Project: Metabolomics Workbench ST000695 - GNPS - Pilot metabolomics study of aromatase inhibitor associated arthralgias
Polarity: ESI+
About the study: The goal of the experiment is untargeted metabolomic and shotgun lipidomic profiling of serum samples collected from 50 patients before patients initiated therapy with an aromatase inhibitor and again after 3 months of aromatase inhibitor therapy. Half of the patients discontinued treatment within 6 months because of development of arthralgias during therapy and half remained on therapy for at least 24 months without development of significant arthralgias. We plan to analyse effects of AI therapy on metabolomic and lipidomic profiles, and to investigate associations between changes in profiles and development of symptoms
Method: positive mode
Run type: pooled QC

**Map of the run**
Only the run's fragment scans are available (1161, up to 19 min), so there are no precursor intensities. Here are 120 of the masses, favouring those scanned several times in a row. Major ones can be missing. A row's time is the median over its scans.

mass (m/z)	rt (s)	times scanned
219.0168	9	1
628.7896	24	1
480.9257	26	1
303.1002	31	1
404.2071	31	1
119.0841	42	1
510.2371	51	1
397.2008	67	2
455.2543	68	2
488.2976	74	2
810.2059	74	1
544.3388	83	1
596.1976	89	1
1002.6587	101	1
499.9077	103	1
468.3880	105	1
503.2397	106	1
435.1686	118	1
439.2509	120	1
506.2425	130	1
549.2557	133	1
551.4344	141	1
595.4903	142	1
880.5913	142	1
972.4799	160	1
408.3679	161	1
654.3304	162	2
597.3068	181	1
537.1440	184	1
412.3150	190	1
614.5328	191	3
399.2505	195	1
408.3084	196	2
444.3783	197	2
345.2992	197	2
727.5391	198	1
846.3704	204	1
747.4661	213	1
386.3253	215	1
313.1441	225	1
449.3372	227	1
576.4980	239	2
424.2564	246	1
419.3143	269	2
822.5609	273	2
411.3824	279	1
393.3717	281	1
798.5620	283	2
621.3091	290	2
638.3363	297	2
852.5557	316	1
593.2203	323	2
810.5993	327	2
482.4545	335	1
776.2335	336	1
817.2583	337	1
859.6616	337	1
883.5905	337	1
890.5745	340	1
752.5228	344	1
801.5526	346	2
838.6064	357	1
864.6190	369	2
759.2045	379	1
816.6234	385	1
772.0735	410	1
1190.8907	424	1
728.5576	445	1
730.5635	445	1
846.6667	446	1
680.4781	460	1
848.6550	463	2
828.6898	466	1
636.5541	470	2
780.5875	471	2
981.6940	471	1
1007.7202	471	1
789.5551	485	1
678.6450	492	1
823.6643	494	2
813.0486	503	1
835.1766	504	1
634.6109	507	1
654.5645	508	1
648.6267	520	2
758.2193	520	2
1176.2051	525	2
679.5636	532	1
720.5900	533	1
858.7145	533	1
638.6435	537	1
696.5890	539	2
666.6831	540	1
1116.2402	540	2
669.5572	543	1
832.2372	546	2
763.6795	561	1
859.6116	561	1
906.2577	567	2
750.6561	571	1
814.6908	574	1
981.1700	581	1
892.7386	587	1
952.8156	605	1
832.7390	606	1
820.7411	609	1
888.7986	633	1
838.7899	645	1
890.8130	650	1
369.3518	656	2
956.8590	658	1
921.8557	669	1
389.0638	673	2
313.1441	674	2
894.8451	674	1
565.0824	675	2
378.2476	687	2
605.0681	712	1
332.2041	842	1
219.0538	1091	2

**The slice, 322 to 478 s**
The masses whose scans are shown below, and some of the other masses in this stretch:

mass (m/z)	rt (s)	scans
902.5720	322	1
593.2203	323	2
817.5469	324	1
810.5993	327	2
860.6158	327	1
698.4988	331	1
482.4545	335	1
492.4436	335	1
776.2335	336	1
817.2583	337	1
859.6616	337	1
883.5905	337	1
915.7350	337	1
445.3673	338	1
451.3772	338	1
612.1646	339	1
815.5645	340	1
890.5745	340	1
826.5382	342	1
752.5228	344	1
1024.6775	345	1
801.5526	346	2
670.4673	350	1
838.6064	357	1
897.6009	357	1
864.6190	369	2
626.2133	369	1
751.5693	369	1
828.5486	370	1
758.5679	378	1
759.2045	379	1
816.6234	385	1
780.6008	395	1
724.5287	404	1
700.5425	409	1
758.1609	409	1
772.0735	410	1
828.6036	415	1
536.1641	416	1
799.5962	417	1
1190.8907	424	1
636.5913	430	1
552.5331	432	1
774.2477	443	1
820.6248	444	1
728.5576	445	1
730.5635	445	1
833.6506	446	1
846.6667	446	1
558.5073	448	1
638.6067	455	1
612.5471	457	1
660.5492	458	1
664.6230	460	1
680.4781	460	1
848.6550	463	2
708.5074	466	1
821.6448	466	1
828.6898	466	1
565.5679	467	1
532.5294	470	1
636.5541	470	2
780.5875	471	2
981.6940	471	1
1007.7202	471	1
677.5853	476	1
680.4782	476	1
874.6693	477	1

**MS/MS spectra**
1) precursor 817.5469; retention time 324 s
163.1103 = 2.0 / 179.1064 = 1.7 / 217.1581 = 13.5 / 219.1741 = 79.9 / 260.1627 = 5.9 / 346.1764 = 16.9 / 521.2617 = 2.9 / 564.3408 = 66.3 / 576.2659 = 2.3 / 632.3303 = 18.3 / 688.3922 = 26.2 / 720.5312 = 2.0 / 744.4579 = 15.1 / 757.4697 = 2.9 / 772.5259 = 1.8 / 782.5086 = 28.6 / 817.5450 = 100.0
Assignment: Likely formula C48H69N3O7 ([M+NH4]+, ion C48H73N4O7+). Likely class: Benzene and substituted derivatives.
Peak formulas, by exact mass: 817.5450 = C48H73N4O7+ precursor; 782.5086 = C48H68N3O6+ (H2O + NH3 lost); 744.4579 = C44H62N3O7+ (C4H11N lost); 688.3922 = C40H54N3O7+ (C8H19N lost); 632.3303 = C36H46N3O7+ (C12H27N lost); 564.3408 = C33H46N3O5+; 346.1764 = C18H24N3O4+; 219.1741 = C15H23O+; 217.1581 = C15H21O+
Possible structures for C48H69N3O7 [M+NH4]+ (probability): CC(C)(C)c1cc(Cn2c(=O)n(Cc3cc(C(C)(C)C)c(O)c(C(C)(C)C)c3)c(=O)n(C(O)c3cc(C(C)(C)C)c(O)c(C(C)(C)C)c3)c2=O)cc(C(C)(C)C)c1O (in silico): 12%; CC(C)(C)c1cc(Cn2c(=O)n(Cc3cc(C(C)(C)C)c(O)c(C(C)(C)C)c3)c(=O)n(Cc3cc(C(C)(C)C)c(O)c(C(C)(C)CO)c3)c2=O)cc(C(C)(C)C)c1O (in silico): 4%; something else: 84%

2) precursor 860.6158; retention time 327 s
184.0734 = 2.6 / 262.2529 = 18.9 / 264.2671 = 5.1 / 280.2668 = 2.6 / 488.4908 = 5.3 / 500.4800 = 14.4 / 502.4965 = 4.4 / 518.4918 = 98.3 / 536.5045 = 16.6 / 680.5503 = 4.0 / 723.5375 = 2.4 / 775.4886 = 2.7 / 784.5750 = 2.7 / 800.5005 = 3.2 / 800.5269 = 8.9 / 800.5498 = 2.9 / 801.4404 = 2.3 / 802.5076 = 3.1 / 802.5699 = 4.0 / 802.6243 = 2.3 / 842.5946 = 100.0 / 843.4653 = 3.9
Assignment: A weak lead: Hex2Cer 34:2;O2, C46H85NO13, [M+H]+.
Peak formulas, by exact mass: 842.5946 = C46H84NO12+ (H2O lost); 536.5045 = C34H66NO3+; 518.4918 = C34H64NO2+; 502.4965 = C34H64NO+; 264.2671 = C18H34N+; 262.2529 = C18H32N+

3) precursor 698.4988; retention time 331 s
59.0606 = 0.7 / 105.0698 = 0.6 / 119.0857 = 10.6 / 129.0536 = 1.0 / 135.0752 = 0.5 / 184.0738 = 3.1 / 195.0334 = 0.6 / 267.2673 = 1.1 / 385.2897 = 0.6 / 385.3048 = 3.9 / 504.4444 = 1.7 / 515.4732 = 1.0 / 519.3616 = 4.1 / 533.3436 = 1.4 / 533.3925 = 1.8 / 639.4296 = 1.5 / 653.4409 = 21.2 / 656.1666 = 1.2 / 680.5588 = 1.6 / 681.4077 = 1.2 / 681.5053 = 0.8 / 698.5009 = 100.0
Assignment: Neutral losses: C2H7N to 653.4409. Small ions: 119.0857 C9H11+.

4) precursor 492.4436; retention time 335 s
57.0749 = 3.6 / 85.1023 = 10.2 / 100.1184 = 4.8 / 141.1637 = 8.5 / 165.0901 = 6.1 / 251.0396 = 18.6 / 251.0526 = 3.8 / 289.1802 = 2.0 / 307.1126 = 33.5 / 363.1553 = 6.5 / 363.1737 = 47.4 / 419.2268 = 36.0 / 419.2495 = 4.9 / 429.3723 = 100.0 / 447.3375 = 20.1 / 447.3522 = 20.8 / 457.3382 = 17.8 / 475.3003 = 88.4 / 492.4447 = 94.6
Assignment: Small ions: 141.1637 C10H21+, 85.1023 C6H13+.

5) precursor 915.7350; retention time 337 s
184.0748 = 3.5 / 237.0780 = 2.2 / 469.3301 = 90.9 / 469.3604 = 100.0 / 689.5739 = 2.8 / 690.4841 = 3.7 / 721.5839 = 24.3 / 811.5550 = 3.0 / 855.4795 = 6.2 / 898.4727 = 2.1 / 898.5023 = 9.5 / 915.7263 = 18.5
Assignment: Best ion formula, uncertain: C58H100NaO6+. This ion alone may not settle the call.

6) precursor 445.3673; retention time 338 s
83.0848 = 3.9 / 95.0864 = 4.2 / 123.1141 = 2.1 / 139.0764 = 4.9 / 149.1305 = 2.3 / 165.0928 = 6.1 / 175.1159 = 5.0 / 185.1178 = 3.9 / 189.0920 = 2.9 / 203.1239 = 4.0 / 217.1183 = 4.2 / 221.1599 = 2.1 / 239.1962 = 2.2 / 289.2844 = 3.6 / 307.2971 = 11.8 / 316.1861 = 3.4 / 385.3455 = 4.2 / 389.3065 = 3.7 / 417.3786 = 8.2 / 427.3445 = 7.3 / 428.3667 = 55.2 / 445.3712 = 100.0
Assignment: Best ion formula, uncertain: C29H49O3+.
Peak formulas, by exact mass: 445.3712 = C29H49O3+ precursor; 428.3667 = C29H48O2+•; 389.3065 = C25H41O3+ (C4H8 lost); 385.3455 = C27H45O+ (C2H4O2 lost); 189.0920 = C12H13O2+; 185.1178 = C10H17O3+; 139.0764 = C8H11O2+; 95.0864 = C7H11+; 83.0848 = C6H11+

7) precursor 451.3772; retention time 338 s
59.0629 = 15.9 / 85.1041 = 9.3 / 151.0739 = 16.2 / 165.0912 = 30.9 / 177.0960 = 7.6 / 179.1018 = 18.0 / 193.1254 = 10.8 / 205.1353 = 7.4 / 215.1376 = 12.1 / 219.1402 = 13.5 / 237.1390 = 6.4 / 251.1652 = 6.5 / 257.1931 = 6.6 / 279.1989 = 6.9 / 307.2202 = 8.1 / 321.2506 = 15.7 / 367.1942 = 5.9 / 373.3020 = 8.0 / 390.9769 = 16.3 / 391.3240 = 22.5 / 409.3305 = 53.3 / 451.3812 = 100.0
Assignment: Best ion formula, uncertain: C28H51O4+.

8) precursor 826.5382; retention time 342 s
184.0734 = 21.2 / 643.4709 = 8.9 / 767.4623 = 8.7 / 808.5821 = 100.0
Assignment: Ion formula C46H78NNaO8P+; adduct and structure open. A better scan would help confirm this.

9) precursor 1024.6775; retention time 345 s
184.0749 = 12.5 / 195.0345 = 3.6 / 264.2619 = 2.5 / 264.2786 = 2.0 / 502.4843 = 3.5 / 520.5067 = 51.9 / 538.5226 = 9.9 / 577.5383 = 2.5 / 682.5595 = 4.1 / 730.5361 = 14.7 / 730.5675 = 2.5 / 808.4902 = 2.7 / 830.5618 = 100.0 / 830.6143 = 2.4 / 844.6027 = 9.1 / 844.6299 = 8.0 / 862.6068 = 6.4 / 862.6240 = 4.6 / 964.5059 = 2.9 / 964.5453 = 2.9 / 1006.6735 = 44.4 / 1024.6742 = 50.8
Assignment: Likely formula C52H97NO18 ([M+H]+, ion C52H98NO18+). Likely class: Sphingolipids. A better scan would help confirm this.
Peak formulas, by exact mass: 1024.6742 = C52H98NO18+ precursor; 1006.6735 = C52H96NO17+ (H2O lost); 862.6240 = C46H88NO13+ (C6H10O5 lost); 844.6299 = C50H86NO9+; 844.6027 = C42H86NO15+ (C10H12O3 lost); 830.5618 = C44H80NO13+ (C8H18O5 lost); 730.5361 = C36H76NO13+; 682.5595 = C40H76NO7+; 184.0749 = C12H10NO+
Possible structures for C52H97NO18 [M+H]+ (probability): CCCCCCCCCCCCCC=CC(O)C(COC1OC(CO)C(OC2OC(CO)C(OC3OC(CO)C(O)C(O)C3O)C(O)C2O)C(O)C1O)NC(=O)CCCCCCCCCCCCCCC: 10%; CCCCCCCCCCCCCCCCCCCCCCCCCCCC=CC(O)C(COC1OC(CO)C(OC2OC(CO)C(OC3OC(CO)C(O)C(O)C3O)C(O)C2O)C(O)C1O)NC(C)=O: 7%; iGb3Cer d18:0/16:1, CCCCCCC=CCCCCCCCC(=O)NC(COC1OC(CO)C(OC2OC(CO)C(O)C(OC3OC(CO)C(O)C(O)C3O)C2O)C(O)C1O)C(O)CCCCCCCCCCCCCCC: 4%; CCCCCCCCCCCCCC=CC(O)C(COC1OC(COC2OC(COC3OC(CO)C(O)C(O)C3O)C(O)C(O)C2O)C(O)C(O)C1O)NC(=O)CCCCCCCCCCCCCCC: 3%; something else: 76%

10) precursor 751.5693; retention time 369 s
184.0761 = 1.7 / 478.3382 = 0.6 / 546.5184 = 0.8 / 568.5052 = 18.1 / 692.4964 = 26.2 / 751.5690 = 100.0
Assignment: Likely formula C41H81N2O6P ([M+Na]+, ion C41H81N2NaO6P+). Likely class: Sphingolipids.
Peak formulas, by exact mass: 751.5690 = C41H81N2NaO6P+ precursor; 692.4964 = C38H72NNaO6P+ (C3H9N lost); 184.0761 = C12H10NO+

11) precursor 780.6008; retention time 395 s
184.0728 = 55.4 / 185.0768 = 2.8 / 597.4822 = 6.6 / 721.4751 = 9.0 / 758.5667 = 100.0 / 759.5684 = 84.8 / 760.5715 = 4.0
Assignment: Best ion formula, uncertain: C42H84N3NaO6P+. This ion alone may not settle the call.

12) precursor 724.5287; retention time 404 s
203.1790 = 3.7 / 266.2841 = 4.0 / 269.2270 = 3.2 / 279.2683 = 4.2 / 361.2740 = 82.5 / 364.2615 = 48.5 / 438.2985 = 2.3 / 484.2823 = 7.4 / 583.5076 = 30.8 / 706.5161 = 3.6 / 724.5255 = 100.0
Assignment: A weak lead: PE O-36:5, C41H74NO7P, [M+H]+.
Peak formulas, by exact mass: 724.5255 = C41H75NO7P+ precursor; 706.5161 = C41H73NO6P+ (H2O lost); 583.5076 = C39H67O3+ (C2H8NO4P lost); 484.2823 = C25H43NO6P+; 361.2740 = C23H37O3+; 279.2683 = C19H35O+; 266.2841 = C18H36N+; 203.1790 = C15H23+

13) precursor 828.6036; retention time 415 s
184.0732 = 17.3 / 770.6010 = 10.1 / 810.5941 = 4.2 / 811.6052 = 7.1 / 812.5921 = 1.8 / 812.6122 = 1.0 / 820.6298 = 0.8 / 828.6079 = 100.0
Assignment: A weak lead: PC 38:3;O, C46H86NO9P, [M+H]+.
Peak formulas, by exact mass: 828.6079 = C46H87NO9P+ precursor; 812.5921 = C46H85O9P+•; 811.6052 = C46H86NO8P+•; 184.0732 = C5H15NO4P+

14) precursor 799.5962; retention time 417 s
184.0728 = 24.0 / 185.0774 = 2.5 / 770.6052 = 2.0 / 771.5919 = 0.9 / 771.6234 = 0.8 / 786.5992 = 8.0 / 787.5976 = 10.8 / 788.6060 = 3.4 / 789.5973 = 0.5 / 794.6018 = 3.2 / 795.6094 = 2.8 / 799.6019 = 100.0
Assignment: Best ion formula, uncertain: C44H84N2O8P+.
Peak formulas, by exact mass: 799.6019 = C44H84N2O8P+ precursor; 184.0728 = C5H15NO4P+

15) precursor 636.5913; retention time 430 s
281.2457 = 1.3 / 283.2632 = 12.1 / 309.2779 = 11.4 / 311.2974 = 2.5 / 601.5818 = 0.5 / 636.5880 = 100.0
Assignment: Likely formula C40H78NO4 ([M]+, ion C40H78NO4+). Likely class: Fatty Acyls.
Peak formulas, by exact mass: 636.5880 = C40H78NO4+ precursor; 309.2779 = C20H37O2+; 283.2632 = C18H35O2+
Possible structures for C40H78NO4 [M]+ (probability): CCCCCCCCC=CCCCCCCCC(=O)OCC[N+](C)(C)CCOC(=O)CCCCCCCCCCCCCCC (in silico): 21%; something else: 79%

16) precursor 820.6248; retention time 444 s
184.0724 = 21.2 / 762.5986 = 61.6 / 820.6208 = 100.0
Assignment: Best ion formula, uncertain: C48H87NO7P+. A better scan would help confirm this.

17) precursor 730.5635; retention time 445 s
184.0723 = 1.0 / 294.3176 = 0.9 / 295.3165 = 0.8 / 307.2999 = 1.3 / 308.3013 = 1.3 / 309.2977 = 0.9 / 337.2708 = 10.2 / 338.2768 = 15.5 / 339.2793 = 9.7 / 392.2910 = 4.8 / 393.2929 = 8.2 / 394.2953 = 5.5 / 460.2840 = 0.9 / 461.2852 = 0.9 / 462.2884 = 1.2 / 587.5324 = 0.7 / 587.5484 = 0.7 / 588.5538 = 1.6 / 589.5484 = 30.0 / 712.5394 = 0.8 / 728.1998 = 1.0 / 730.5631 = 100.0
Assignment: Likely the lipid PE O-36:3 (C41H78NO7P, [M+H]+). The selected precursor is its M+2 isotope peak.

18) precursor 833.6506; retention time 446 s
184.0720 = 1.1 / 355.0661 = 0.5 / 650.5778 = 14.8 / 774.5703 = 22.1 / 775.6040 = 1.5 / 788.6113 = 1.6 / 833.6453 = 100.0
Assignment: Ion formula C47H91N2NaO6P+; adduct and structure open.

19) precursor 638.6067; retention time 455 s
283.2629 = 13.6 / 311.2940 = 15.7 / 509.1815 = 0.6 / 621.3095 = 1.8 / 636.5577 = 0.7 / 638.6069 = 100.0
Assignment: Best ion formula, uncertain: C40H80NO4+.
Peak formulas, by exact mass: 638.6069 = C40H80NO4+ precursor; 311.2940 = C20H39O2+; 283.2629 = C18H35O2+

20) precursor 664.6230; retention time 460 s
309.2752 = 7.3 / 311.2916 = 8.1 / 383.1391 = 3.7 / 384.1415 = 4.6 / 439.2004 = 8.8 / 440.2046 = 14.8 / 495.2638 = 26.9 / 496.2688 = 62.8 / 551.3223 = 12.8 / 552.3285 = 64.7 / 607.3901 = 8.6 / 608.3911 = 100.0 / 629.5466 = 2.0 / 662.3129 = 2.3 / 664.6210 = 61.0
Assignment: Best ion formula, uncertain: C42H82NO4+.

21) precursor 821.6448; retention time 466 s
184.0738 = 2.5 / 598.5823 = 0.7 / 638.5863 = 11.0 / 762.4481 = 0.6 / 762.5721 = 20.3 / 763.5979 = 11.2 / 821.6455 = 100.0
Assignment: Best ion formula, uncertain: C46H91N2NaO6P+. Likely class: Sphingolipids.
Peak formulas, by exact mass: 821.6455 = C46H91N2NaO6P+ precursor; 763.5979 = C44H85NaO6P+ (C2H6N2 lost)

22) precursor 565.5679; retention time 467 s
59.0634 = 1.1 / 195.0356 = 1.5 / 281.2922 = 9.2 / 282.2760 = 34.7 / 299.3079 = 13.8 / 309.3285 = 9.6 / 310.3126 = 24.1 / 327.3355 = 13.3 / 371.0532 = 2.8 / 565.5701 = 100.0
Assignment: Ion formula C36H73N2O2+; adduct and structure open. Likely class: Fatty Acyls.
Peak formulas, by exact mass: 565.5701 = C36H73N2O2+ precursor; 327.3355 = C20H43N2O+; 310.3126 = C20H40NO+; 309.3285 = C20H41N2+; 299.3079 = C18H39N2O+

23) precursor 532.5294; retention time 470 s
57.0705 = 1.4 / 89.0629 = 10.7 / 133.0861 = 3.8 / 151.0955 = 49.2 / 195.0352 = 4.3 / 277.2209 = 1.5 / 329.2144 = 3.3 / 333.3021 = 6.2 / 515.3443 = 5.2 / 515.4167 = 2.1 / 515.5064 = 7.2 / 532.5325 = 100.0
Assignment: Likely formula C32H66O4 ([M+NH4]+, ion C32H70NO4+).
Peak formulas, by exact mass: 532.5325 = C32H70NO4+ precursor; 515.5064 = C32H67O4+ (NH3 lost); 333.3021 = C19H41O4+ (C13H29N lost); 151.0955 = C6H15O4+
Possible structures for C32H66O4 [M+NH4]+ (probability): 2-[2-(2-hexacosoxyethoxy)ethoxy]ethanol, CCCCCCCCCCCCCCCCCCCCCCCCCCOCCOCCOCCO: 37%; 1-[2-[2-(2-tridecoxyethoxy)ethoxy]ethoxy]tridecane, CCCCCCCCCCCCCOCCOCCOCCOCCCCCCCCCCCCC: 12%; something else: 51%

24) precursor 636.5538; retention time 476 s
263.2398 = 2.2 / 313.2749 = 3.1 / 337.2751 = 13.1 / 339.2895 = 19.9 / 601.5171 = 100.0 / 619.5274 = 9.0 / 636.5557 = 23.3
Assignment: Likely formula C39H70O5 ([M+NH4]+, ion C39H74NO5+). Likely class: Glycerolipids.
Peak formulas, by exact mass: 636.5557 = C39H74NO5+ precursor; 619.5274 = C39H71O5+ (NH3 lost); 601.5171 = C39H69O4+ (H2O + NH3 lost); 339.2895 = C21H39O3+; 337.2751 = C21H37O3+

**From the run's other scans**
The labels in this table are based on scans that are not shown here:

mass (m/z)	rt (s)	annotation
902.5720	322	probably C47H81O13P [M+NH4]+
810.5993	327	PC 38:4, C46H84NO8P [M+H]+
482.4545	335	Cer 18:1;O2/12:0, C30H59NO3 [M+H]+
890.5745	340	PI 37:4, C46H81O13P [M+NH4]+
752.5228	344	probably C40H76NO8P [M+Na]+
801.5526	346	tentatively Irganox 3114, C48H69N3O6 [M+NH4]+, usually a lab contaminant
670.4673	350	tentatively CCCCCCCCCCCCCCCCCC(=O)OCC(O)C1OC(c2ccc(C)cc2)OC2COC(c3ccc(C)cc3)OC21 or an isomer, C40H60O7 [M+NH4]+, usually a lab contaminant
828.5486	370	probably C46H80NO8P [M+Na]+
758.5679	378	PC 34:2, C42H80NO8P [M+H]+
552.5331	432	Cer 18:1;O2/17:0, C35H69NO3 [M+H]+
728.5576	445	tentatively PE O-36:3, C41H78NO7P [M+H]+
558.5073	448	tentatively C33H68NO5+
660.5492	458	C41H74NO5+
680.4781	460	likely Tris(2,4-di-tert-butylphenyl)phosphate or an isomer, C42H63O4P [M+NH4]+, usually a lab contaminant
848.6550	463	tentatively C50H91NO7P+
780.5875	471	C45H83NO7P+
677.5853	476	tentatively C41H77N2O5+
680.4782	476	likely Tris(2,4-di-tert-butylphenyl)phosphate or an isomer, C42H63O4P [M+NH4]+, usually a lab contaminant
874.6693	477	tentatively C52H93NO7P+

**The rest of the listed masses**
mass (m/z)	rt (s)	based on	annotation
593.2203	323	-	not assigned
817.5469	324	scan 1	probably C48H69N3O7 [M+NH4]+
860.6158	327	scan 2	tentatively Hex2Cer 34:2;O2, C46H85NO13 [M+H]+
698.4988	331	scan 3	not assigned
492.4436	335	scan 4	not assigned
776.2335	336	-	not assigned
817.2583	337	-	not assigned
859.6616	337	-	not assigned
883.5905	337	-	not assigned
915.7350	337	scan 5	tentatively C58H100NaO6+
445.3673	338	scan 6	tentatively C29H49O3+
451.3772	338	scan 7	tentatively C28H51O4+
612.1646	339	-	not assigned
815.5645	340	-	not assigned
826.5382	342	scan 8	probably C46H78NNaO8P+
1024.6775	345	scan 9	probably C52H97NO18 [M+H]+
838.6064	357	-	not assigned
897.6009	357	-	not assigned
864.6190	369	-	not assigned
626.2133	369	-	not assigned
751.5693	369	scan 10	probably C41H81N2O6P [M+Na]+
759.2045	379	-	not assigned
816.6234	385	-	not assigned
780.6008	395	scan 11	tentatively C42H84N3NaO6P+
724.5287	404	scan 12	tentatively PE O-36:5, C41H74NO7P [M+H]+
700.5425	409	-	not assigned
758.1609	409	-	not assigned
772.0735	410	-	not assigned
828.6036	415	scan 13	tentatively PC 38:3;O, C46H86NO9P [M+H]+
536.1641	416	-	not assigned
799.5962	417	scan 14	tentatively C44H84N2O8P+
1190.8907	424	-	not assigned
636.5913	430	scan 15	probably C40H78NO4 [M]+
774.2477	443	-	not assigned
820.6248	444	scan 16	tentatively C48H87NO7P+
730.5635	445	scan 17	perhaps an isotope peak of C41H79NO7P+
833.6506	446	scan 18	probably C47H91N2NaO6P+
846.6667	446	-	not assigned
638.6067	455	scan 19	tentatively C40H80NO4+
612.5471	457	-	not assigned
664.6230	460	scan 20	tentatively C42H82NO4+
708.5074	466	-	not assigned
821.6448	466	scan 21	tentatively C46H91N2NaO6P+
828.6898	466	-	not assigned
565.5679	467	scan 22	C36H73N2O2+
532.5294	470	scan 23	probably C32H66O4 [M+NH4]+
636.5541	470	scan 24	probably C39H70O5 [M+NH4]+
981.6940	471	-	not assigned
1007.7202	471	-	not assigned